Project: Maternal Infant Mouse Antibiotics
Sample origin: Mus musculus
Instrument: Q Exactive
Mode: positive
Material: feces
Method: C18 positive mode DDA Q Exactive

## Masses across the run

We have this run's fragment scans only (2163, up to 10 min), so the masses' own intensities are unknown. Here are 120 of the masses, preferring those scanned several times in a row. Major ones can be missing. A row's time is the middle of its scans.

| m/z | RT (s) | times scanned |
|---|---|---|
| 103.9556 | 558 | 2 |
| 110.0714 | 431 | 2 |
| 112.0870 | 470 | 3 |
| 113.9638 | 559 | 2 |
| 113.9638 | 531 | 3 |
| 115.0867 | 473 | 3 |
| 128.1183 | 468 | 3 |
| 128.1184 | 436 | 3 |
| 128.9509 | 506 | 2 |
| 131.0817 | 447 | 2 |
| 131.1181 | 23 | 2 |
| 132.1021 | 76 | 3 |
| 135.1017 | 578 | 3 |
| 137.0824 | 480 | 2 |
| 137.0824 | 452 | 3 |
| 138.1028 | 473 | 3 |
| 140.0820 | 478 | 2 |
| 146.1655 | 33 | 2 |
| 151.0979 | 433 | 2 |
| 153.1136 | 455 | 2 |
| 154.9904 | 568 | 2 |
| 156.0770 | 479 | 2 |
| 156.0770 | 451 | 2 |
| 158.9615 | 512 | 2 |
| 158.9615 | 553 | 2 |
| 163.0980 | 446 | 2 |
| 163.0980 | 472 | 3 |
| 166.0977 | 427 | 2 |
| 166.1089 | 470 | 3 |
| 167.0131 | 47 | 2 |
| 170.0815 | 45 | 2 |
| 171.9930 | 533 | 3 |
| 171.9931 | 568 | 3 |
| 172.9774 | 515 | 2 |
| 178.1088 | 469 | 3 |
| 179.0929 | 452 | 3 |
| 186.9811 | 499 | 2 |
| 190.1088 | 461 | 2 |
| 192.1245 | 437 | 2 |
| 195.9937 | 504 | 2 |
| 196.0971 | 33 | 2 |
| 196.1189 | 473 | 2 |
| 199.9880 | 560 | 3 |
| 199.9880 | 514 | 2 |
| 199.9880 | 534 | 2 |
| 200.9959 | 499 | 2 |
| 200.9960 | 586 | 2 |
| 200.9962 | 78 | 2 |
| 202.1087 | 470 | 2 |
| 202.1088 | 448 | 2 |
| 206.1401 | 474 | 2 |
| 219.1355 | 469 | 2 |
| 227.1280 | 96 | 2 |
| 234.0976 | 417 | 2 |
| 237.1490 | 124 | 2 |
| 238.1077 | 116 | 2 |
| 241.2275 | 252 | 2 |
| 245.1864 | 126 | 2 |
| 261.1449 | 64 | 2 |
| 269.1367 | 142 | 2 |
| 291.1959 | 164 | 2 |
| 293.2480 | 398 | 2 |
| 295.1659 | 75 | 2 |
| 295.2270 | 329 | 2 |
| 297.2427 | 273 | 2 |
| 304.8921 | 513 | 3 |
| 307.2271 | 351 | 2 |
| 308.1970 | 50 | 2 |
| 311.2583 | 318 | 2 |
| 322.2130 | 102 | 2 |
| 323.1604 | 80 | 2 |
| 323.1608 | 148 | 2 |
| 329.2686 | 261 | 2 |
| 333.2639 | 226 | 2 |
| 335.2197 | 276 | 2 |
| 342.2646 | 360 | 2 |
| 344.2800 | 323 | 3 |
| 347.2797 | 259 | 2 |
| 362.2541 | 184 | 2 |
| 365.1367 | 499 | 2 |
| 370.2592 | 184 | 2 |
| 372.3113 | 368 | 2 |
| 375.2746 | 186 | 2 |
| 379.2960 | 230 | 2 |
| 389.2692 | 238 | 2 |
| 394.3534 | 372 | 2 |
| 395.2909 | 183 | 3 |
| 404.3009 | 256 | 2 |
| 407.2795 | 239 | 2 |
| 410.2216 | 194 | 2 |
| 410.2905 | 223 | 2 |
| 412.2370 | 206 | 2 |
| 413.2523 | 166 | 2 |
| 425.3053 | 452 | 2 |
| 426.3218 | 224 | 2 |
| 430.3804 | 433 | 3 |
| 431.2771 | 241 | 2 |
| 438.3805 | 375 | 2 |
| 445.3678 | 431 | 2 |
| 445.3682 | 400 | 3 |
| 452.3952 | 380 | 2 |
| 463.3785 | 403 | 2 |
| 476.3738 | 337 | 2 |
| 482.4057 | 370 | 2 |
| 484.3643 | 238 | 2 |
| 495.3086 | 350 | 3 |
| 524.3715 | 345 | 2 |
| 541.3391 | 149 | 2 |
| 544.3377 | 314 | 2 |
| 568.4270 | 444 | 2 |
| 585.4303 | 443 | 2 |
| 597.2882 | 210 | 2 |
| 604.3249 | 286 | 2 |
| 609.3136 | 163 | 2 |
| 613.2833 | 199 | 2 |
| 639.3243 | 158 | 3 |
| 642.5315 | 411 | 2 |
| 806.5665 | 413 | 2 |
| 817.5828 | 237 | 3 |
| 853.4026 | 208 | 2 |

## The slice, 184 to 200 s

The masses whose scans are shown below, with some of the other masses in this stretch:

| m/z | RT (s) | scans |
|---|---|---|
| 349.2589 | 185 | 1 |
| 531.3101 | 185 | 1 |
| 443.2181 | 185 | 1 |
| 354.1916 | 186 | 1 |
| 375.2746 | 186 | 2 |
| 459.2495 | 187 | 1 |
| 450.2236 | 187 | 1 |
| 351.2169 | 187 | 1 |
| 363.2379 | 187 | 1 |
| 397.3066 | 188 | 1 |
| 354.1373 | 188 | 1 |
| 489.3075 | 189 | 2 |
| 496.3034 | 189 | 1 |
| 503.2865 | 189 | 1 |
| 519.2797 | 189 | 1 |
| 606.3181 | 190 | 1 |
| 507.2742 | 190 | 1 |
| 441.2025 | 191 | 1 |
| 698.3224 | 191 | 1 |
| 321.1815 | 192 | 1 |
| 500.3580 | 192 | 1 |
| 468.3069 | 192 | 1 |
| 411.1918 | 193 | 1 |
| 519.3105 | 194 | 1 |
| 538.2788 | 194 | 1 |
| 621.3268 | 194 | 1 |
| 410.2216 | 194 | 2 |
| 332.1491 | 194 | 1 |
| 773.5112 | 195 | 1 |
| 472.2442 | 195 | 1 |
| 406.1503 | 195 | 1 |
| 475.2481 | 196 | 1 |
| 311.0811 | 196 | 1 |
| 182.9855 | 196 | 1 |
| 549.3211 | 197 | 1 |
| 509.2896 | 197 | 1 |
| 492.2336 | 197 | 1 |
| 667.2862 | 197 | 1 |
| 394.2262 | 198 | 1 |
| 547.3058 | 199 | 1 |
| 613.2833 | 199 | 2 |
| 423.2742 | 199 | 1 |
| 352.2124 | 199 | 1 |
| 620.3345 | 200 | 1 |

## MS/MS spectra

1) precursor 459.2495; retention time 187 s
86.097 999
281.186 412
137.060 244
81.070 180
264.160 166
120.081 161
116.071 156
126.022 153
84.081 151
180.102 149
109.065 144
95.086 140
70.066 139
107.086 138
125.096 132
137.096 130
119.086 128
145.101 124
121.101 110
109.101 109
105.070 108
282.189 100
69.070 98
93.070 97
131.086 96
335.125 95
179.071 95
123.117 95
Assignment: Tentative composition C25H35N2O6+. Estimated probability 0.63.
Peak assignments:
- 335.125 C16H19N2O6+
- 281.186 C15H25N2O3+
- 264.160 C15H22NO3+
- 180.102 C10H14NO2+
- 179.071 C10H11O3+
- 145.101 C11H13+
- 137.096 C9H13O+
- 137.060 C8H9O2+
- 131.086 C10H11+
- 125.096 C8H13O+
- 123.117 C9H15+
- 120.081 C8H10N+
- 119.086 C9H11+
- 116.071 C5H10NO2+
- 109.101 C8H13+
- 109.065 C7H9O+
- 107.086 C8H11+
- 105.070 C8H9+
- 95.086 C7H11+
- 93.070 C7H9+
- 86.097 C5H12N+
- 84.081 C5H10N+
- 81.070 C6H9+
- 70.066 C4H8N+
- 69.070 C5H9+
Candidates for C25H34N2O6 [M+H]+, with the chance of each:
- CC12CCC(=NOCC(=O)ON3C(=O)CCC3=O)C=C1CCC1C2CCC2(C)C(O)CCC12, p=15%
- not listed, p=85%

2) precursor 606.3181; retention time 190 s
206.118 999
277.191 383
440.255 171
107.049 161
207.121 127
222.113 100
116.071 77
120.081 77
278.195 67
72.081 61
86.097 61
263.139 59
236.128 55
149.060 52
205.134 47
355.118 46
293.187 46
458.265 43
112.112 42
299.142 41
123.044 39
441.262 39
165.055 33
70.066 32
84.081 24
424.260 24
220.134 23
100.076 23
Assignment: Tentative composition C34H44N3O7+. Estimated probability 0.62.
Peak assignments:
- 458.265 C25H36N3O5+
- 440.255 C25H34N3O4+
- 355.118 C20H19O6+
- 293.187 C16H25N2O3+
- 277.191 C16H25N2O2+
- 263.139 C14H19N2O3+
- 236.128 C13H18NO3+
- 222.113 C12H16NO3+
- 206.118 C12H16NO2+
- 205.134 C12H17N2O+
- 149.060 C9H9O2+
- 120.081 C8H10N+
- 116.071 C5H10NO2+
- 112.112 C7H14N+
- 107.049 C7H7O+
- 86.097 C5H12N+
- 72.081 C4H10N+
Candidates for C34H43N3O7 [M+H]+, with the chance of each:
- O=C(CCc1ccc(O)cc1)NCCCCN(CCCNC(=O)CCc1ccc(O)cc1)C(=O)CCc1ccc(O)c(O)c1 (in silico), p=6%
- O=C(CCc1ccc(O)c(O)c1)NCCCCN(CCCNC(=O)CCc1ccc(O)cc1)C(=O)CCc1ccc(O)cc1 (in silico), p=4%
- not listed, p=90%

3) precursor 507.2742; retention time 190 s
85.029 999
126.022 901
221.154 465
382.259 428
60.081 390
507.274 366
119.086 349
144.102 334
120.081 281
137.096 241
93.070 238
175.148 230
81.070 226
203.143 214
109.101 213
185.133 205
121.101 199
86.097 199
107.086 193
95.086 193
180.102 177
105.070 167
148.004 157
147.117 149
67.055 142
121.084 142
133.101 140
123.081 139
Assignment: C23H43N2O8S+; most likely C23H42N2O8S as [M+H]+. No structure assigned. Estimated probability 0.76.
Peak assignments:
- 507.274 C23H43N2O8S+ precursor
- 382.259 C21H36NO5+
- 221.154 C14H21O2+
- 203.143 C14H19O+
- 185.133 C14H17+
- 180.102 C10H14NO2+
- 175.148 C13H19+
- 147.117 C11H15+
- 144.102 C7H14NO2+
- 137.096 C9H13O+
- 133.101 C10H13+
- 126.022 C2H8NO3S+
- 123.081 C8H11O+
- 120.081 C8H10N+
- 119.086 C9H11+
- 109.101 C8H13+
- 107.086 C8H11+
- 105.070 C8H9+
- 95.086 C7H11+
- 93.070 C7H9+
- 86.097 C5H12N+
- 85.029 C4H5O2+
- 81.070 C6H9+
- 67.055 C5H7+
- 60.081 C3H10N+
Candidates for C23H42N2O8S [M+H]+, with the chance of each:
- C[N+](C)(C)CC(CC(=O)[O-])OC(=O)CCCCCCCC=CCCCC(=O)NCCS(=O)(=O)O (in silico), p=11%
- not listed, p=89%

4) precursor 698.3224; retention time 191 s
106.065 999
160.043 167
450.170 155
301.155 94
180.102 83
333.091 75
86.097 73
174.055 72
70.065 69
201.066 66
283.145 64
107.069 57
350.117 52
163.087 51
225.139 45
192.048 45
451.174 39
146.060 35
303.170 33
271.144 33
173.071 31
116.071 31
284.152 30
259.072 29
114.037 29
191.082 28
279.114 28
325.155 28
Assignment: C35H48N5O8S+; most likely C35H47N5O8S as [M+H]+. No structure assigned. A better scan would help confirm this. Estimated probability 0.79.
Peak assignments:
- 450.170 C21H28N3O6S+
- 192.048 C10H10NOS+
- 180.102 C10H14NO2+
- 174.055 C10H8NO2+
- 163.087 C9H11N2O+
- 160.043 C6H10NO2S+
- 106.065 C7H8N+
- 86.097 C5H12N+
- 70.065 C4H8N+

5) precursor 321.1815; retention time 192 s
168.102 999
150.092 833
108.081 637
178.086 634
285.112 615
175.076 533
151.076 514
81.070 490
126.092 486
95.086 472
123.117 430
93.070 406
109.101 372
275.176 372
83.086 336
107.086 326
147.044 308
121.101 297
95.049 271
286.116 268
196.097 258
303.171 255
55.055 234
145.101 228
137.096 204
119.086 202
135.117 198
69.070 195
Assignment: C17H25N2O4+; most likely C17H24N2O4 as [M+H]+. No structure assigned. A better scan would help confirm this. Estimated probability 0.75.
Peak assignments:
- 303.171 C17H23N2O3+ (loss of H2O)
- 275.176 C16H23N2O2+ (loss of CH2O2)
- 196.097 C10H14NO3+
- 178.086 C10H12NO2+
- 175.076 C11H11O2+
- 168.102 C9H14NO2+
- 151.076 C9H11O2+
- 150.092 C9H12NO+
- 147.044 C9H7O2+
- 145.101 C11H13+
- 137.096 C9H13O+
- 135.117 C10H15+
- 126.092 C7H12NO+
- 123.117 C9H15+
- 119.086 C9H11+
- 109.101 C8H13+
- 108.081 C7H10N+
- 107.086 C8H11+
- 95.086 C7H11+
- 95.049 C6H7O+
- 93.070 C7H9+
- 83.086 C6H11+
- 81.070 C6H9+
- 69.070 C5H9+
- 55.055 C4H7+

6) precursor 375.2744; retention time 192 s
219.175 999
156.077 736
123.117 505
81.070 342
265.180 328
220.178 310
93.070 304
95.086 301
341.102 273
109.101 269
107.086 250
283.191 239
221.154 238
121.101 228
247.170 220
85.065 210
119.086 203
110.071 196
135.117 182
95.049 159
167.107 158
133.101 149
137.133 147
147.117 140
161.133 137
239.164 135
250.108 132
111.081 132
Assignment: C20H39O6+; most likely C20H38O6 as [M+H]+. No structure assigned. A better scan would help confirm this. Estimated probability 0.79.
Peak assignments:
- 167.107 C10H15O2+
- 161.133 C12H17+
- 147.117 C11H15+
- 137.133 C10H17+
- 135.117 C10H15+
- 133.101 C10H13+
- 123.117 C9H15+
- 119.086 C9H11+
- 111.081 C7H11O+
- 109.101 C8H13+
- 107.086 C8H11+
- 95.086 C7H11+
- 95.049 C6H7O+
- 93.070 C7H9+
- 85.065 C5H9O+
- 81.070 C6H9+

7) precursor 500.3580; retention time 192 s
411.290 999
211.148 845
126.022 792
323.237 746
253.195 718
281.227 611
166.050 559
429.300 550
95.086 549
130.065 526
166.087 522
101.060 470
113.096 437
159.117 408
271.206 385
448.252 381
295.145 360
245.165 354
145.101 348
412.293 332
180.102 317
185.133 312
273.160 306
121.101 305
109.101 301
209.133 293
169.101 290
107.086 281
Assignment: Tentative composition C27H50NO7+. Estimated probability 0.78.
Peak assignments:
- 429.300 C27H41O4+
- 411.290 C27H39O3+
- 271.206 C19H27O+
- 253.195 C19H25+
- 211.148 C16H19+
- 209.133 C16H17+
- 185.133 C14H17+
- 180.102 C10H14NO2+
- 169.101 C13H13+
- 166.087 C9H12NO2+
- 166.050 C8H8NO3+
- 159.117 C12H15+
- 145.101 C11H13+
- 113.096 C7H13O+
- 109.101 C8H13+
- 107.086 C8H11+
- 101.060 C5H9O2+
- 95.086 C7H11+

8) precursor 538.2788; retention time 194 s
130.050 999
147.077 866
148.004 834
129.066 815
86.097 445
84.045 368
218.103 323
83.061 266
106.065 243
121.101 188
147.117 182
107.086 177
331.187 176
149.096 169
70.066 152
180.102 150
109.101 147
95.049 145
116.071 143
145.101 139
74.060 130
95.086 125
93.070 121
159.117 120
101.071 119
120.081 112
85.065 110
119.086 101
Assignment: Likely Taurocholic acid, CC(CCC(=O)NCCS(=O)(=O)O)C1CCC2C3C(O)CC4CC(O)CCC4(C)C3CC(O)C12C or a close isomer (C26H45NO7S, [M+Na]+). Estimated probability 0.72. Likely class: Steroids and steroid derivatives.
Peak assignments:
- 218.103 C9H16NO5+
- 180.102 C10H14NO2+
- 159.117 C12H15+
- 149.096 C10H13O+
- 147.117 C11H15+
- 145.101 C11H13+
- 130.050 C5H8NO3+
- 120.081 C8H10N+
- 119.086 C9H11+
- 116.071 C5H10NO2+
- 109.101 C8H13+
- 107.086 C8H11+
- 106.065 C7H8N+
- 95.086 C7H11+
- 95.049 C6H7O+
- 93.070 C7H9+
- 86.097 C5H12N+
- 85.065 C5H9O+
- 84.045 C4H6NO+
- 74.060 C3H8NO+
- 70.066 C4H8N+

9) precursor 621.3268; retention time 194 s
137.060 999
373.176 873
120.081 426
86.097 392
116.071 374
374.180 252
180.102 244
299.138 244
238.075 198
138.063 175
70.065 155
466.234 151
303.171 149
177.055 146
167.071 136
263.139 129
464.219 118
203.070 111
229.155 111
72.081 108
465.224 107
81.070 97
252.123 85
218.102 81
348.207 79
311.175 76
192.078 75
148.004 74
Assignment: Tentative composition C34H45N4O7+. A better scan would help confirm this. Estimated probability 0.69.
Peak assignments:
- 466.234 C26H32N3O5+
- 464.219 C26H30N3O5+
- 373.176 C20H25N2O5+
- 348.207 C22H26N3O+
- 303.171 C17H23N2O3+
- 263.139 C14H19N2O3+
- 252.123 C13H18NO4+
- 238.075 C14H10N2O2+•
- 229.155 C11H21N2O3+
- 218.102 C9H16NO5+
- 203.070 C12H11O3+
- 192.078 C9H10N3O2+
- 180.102 C10H14NO2+
- 177.055 C10H9O3+
- 167.071 C9H11O3+
- 137.060 C8H9O2+
- 120.081 C8H10N+
- 116.071 C5H10NO2+
- 86.097 C5H12N+
- 81.070 C6H9+
- 72.081 C4H10N+
- 70.065 C4H8N+

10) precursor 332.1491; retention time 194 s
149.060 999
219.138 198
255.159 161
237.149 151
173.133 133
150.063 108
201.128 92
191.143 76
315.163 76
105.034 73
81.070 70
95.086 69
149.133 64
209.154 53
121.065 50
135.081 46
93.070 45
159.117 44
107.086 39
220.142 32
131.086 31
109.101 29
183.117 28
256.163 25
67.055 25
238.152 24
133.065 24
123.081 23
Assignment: Tentative composition C18H22NO5+. Estimated probability 0.53.
Peak assignments:
- 219.138 C14H19O2+
- 201.128 C14H17O+
- 191.143 C13H19O+
- 173.133 C13H17+
- 159.117 C12H15+
- 149.133 C11H17+
- 149.060 C9H9O2+
- 135.081 C9H11O+
- 121.065 C8H9O+
- 105.034 C7H5O+
- 95.086 C7H11+
- 93.070 C7H9+
- 81.070 C6H9+

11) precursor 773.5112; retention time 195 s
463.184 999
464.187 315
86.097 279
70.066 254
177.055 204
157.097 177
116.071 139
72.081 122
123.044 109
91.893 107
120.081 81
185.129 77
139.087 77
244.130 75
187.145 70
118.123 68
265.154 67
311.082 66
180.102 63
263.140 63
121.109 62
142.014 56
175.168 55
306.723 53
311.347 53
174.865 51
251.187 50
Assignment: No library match. No confident formula. Small ions: 157.097 C7H13N2O2+, 142.014 C5H4NO4+, 139.087 C7H11N2O+, 123.044 C7H7O2+, 120.081 C8H10N+, 118.123 C6H16NO+, 116.071 C5H10NO2+, 86.097 C5H12N+, 72.081 C4H10N+, 70.066 C4H8N+. Possible markers: 86.097 (leucine or isoleucine immonium), 70.066 (proline immonium).

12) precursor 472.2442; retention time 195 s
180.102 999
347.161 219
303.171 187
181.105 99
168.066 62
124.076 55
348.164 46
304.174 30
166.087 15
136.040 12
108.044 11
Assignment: Tentative composition C25H34N3O6+. Another ion of the same compound would help confirm this. Estimated probability 0.81.
Peak assignments:
- 347.161 C18H23N2O5+
- 303.171 C17H23N2O3+
- 180.102 C10H14NO2+
- 168.066 C8H10NO3+
- 124.076 C7H10NO+

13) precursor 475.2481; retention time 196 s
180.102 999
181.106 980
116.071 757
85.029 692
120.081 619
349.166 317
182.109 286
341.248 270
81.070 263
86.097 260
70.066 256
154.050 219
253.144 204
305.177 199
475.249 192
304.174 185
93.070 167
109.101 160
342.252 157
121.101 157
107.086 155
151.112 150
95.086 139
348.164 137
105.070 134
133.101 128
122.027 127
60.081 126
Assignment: C22H39N2O7S+; most likely C22H38N2O7S as [M+H]+. No structure assigned. A better scan would help confirm this. Estimated probability 0.73.
Peak assignments:
- 475.249 C22H39N2O7S+ precursor
- 349.166 C19H25O6+
- 348.164 C19H26NO3S+
- 253.144 C14H21O4+
- 181.106 C11H17S+
- 180.102 C10H14NO2+
- 154.050 C7H8NO3+
- 151.112 C10H15O+
- 133.101 C10H13+
- 122.027 C3H8NO2S+
- 120.081 C8H10N+
- 116.071 C5H10NO2+
- 109.101 C8H13+
- 107.086 C8H11+
- 105.070 C8H9+
- 95.086 C7H11+
- 93.070 C7H9+
- 86.097 C5H12N+
- 85.029 C4H5O2+
- 81.070 C6H9+
- 70.066 C4H8N+
- 60.081 C3H10N+
Candidates for C22H38N2O7S [M+H]+, with the chance of each:
- CCCCCC=CC(CC(=O)OC(CC(=O)[O-])C[N+](C)(C)C)SCC(NC(C)=O)C(=O)O (in silico), p=11%
- not listed, p=89%

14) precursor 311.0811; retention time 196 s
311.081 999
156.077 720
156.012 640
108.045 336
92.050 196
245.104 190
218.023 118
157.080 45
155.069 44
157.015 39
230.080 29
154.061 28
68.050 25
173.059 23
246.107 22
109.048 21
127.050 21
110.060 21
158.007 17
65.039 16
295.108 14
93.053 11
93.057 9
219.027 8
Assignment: Sulfadimethoxine, C12H14N4O4S, [M+H]+, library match (level 2). SMILES COc1cc(NS(=O)(=O)c2ccc(N)cc2)nc(OC)n1 The isomer Sulfadoxine (COc1ncnc(NS(=O)(=O)c2ccc(N)cc2)c1OC) fits about as well. Compound class: Benzene and substituted derivatives.
Peak assignments:
- 311.081 C12H15N4O4S+ precursor
- 245.104 C12H13N4O2+ (loss of H2O2S)
- 218.023 C6H8N3O4S+ (loss of C6H7N)
- 156.077 C6H10N3O2+
- 156.012 C6H6NO2S+
- 154.061 C6H8N3O2+
- 127.050 C5H7N2O2+
- 110.060 C6H8NO+
- 108.045 C6H6NO+
- 92.050 C6H6N+
- 65.039 C5H5+

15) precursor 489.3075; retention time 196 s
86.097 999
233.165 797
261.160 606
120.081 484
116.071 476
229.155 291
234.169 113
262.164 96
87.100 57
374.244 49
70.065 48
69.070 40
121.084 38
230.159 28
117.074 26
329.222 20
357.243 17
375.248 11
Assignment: C26H41N4O5+; most likely C26H40N4O5 as [M+H]+. No structure assigned. Estimated probability 0.99. Likely class: Polypeptides.
Peak assignments:
- 374.244 C21H32N3O3+
- 261.160 C15H21N2O2+
- 233.165 C14H21N2O+
- 229.155 C11H21N2O3+
- 120.081 C8H10N+
- 116.071 C5H10NO2+
- 86.097 C5H12N+
- 70.065 C4H8N+
Candidates for C26H40N4O5 [M+H]+, with the chance of each:
- CCC(C)C(N)C(=O)NC(Cc1ccccc1)C(=O)NC(C(=O)N1CCCC1C(=O)O)C(C)CC (in silico), p=9%
- CCC(C)C(N)C(=O)NC(Cc1ccccc1)C(=O)NC(CC(C)C)C(=O)N1CCCC1C(=O)O (in silico), p=3%
- CCC(C)C(NC(=O)C(Cc1ccccc1)NC(=O)C(N)CC(C)C)C(=O)N1CCCC1C(=O)O (in silico), p=3%
- not listed, p=85%

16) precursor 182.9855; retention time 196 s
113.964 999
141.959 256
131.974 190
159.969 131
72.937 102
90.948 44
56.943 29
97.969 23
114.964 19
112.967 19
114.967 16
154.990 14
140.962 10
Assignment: Reads as inorganic or metal-containing ion. Estimated probability 0.80.

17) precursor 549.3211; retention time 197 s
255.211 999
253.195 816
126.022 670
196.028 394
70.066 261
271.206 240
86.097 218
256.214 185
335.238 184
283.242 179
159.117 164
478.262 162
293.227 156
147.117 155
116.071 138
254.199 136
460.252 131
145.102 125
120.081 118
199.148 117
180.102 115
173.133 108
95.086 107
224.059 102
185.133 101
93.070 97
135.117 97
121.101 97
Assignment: C26H49N2O8S+; most likely C26H45NO8S as [M+NH4]+. No structure assigned. Estimated probability 0.99. Likely class: Steroids and steroid derivatives.
Peak assignments:
- 478.262 C26H40NO5S+
- 460.252 C26H38NO4S+
- 293.227 C22H29+
- 283.242 C21H31+
- 271.206 C19H27O+
- 255.211 C19H27+
- 253.195 C19H25+
- 224.059 C7H14NO5S+
- 199.148 C15H19+
- 196.028 C5H10NO5S+
- 185.133 C14H17+
- 180.102 C10H14NO2+
- 173.133 C13H17+
- 159.117 C12H15+
- 147.117 C11H15+
- 145.102 C11H13+
- 135.117 C10H15+
- 126.022 C2H8NO3S+
- 120.081 C8H10N+
- 116.071 C5H10NO2+
- 95.086 C7H11+
- 93.070 C7H9+
- 86.097 C5H12N+
- 70.066 C4H8N+

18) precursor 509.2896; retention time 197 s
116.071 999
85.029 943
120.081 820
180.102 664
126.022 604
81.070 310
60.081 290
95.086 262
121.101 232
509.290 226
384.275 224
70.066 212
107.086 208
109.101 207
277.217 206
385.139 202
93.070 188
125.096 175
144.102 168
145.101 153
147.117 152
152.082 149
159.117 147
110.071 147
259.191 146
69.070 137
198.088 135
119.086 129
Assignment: C23H45N2O8S+; most likely C23H44N2O8S as [M+H]+. No structure assigned. A better scan would help confirm this. Estimated probability 0.71.
Peak assignments:
- 509.290 C23H45N2O8S+ precursor
- 384.275 C21H38NO5+
- 277.217 C18H29O2+
- 259.191 C14H27O4+
- 180.102 C10H14NO2+
- 159.117 C12H15+
- 147.117 C11H15+
- 145.101 C11H13+
- 144.102 C7H14NO2+
- 126.022 C2H8NO3S+
- 125.096 C8H13O+
- 120.081 C8H10N+
- 119.086 C9H11+
- 116.071 C5H10NO2+
- 109.101 C8H13+
- 107.086 C8H11+
- 95.086 C7H11+
- 93.070 C7H9+
- 85.029 C4H5O2+
- 81.070 C6H9+
- 70.066 C4H8N+
- 69.070 C5H9+
- 60.081 C3H10N+
Candidates for C23H44N2O8S [M+H]+, with the chance of each:
- C[N+](C)(C)CC(CC(=O)[O-])OC(=O)CCCCCCCCCCCCC(=O)NCCS(=O)(=O)O (in silico), p=12%
- not listed, p=88%

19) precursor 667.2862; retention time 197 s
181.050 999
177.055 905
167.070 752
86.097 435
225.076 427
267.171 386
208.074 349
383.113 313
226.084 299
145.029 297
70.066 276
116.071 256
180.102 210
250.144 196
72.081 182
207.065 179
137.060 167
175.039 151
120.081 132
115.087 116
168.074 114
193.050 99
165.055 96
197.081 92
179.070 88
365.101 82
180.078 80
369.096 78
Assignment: Tentative composition C35H43N2O11+. A better scan would help confirm this. Estimated probability 0.74.
Peak assignments:
- 383.113 C21H19O7+
- 369.096 C20H17O7+
- 267.171 C14H23N2O3+
- 250.144 C14H20NO3+
- 226.084 C11H14O5+•
- 225.076 C11H13O5+
- 208.074 C11H12O4+•
- 207.065 C11H11O4+
- 197.081 C10H13O4+
- 193.050 C10H9O4+
- 181.050 C9H9O4+
- 180.102 C10H14NO2+
- 179.070 C10H11O3+
- 177.055 C10H9O3+
- 175.039 C10H7O3+
- 167.070 C9H11O3+
- 165.055 C9H9O3+
- 145.029 C9H5O2+
- 137.060 C8H9O2+
- 120.081 C8H10N+
- 116.071 C5H10NO2+
- 115.087 C5H11N2O+
- 86.097 C5H12N+
- 72.081 C4H10N+
- 70.066 C4H8N+

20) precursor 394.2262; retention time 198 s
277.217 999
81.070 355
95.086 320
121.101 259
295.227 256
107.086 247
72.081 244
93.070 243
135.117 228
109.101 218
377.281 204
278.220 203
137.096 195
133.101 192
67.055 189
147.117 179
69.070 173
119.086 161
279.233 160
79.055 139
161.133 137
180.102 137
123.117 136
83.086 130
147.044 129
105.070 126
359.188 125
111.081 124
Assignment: Tentative composition C18H36NO6S+. Estimated probability 0.50.
Peak assignments:
- 359.188 C18H31O5S+ (loss of H2O + NH3)
- 295.227 C18H31O3+
- 180.102 C10H14NO2+
- 161.133 C12H17+
- 147.117 C11H15+
- 147.044 C9H7O2+
- 137.096 C9H13O+
- 135.117 C10H15+
- 133.101 C10H13+
- 123.117 C9H15+
- 119.086 C9H11+
- 111.081 C7H11O+
- 109.101 C8H13+
- 107.086 C8H11+
- 105.070 C8H9+
- 95.086 C7H11+
- 93.070 C7H9+
- 83.086 C6H11+
- 81.070 C6H9+
- 79.055 C6H7+
- 72.081 C4H10N+
- 69.070 C5H9+
- 67.055 C5H7+

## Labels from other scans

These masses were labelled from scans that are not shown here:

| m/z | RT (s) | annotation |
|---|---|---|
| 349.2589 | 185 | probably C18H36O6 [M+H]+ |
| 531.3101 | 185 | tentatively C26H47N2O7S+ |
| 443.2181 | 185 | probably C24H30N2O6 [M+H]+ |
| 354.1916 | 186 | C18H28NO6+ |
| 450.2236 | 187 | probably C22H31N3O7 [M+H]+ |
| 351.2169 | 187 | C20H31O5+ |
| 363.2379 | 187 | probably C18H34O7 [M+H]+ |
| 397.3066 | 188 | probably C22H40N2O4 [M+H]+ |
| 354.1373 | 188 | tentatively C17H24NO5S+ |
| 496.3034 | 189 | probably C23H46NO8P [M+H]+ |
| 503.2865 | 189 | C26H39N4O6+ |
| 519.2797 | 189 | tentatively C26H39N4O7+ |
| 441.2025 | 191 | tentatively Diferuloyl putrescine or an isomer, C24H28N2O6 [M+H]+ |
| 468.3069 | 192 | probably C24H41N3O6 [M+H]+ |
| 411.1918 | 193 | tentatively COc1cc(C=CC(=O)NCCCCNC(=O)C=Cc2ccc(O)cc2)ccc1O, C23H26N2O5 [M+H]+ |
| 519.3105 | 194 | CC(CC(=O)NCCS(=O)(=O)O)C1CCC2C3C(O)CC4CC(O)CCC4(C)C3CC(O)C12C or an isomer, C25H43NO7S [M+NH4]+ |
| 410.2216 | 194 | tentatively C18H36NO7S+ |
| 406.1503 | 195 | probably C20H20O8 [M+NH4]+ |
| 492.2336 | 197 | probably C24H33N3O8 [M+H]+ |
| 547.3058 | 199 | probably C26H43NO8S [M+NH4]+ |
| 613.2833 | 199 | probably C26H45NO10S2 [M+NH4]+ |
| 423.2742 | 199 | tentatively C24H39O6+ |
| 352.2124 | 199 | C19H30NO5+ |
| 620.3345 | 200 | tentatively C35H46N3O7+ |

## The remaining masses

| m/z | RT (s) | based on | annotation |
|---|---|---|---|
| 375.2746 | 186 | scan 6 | probably C20H38O6 [M+H]+ |
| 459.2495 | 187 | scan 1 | tentatively C25H35N2O6+ |
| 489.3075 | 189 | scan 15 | probably C26H40N4O5 [M+H]+ |
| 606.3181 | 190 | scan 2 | tentatively C34H44N3O7+ |
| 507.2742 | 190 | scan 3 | probably C23H42N2O8S [M+H]+ |
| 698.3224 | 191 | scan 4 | probably C35H47N5O8S [M+H]+ |
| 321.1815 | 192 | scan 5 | probably C17H24N2O4 [M+H]+ |
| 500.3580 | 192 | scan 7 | tentatively C27H50NO7+ |
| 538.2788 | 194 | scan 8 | likely Taurocholic acid or an isomer, C26H45NO7S [M+Na]+ |
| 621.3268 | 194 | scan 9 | tentatively C34H45N4O7+ |
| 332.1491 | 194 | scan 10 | tentatively C18H22NO5+ |
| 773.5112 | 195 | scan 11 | unknown |
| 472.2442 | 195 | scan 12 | tentatively C25H34N3O6+ |
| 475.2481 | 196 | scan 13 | probably C22H38N2O7S [M+H]+ |
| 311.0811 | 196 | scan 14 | putatively Sulfadimethoxine or an isomer, C12H14N4O4S [M+H]+, often an added standard |
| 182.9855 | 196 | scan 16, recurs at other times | probably an inorganic or metal-containing ion (perhaps background, or a peak's tail) |
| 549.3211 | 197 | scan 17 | probably C26H45NO8S [M+NH4]+ |
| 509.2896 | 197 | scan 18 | probably C23H44N2O8S [M+H]+ |
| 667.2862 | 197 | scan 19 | tentatively C35H43N2O11+ |
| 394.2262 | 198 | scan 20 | tentatively C18H36NO6S+ |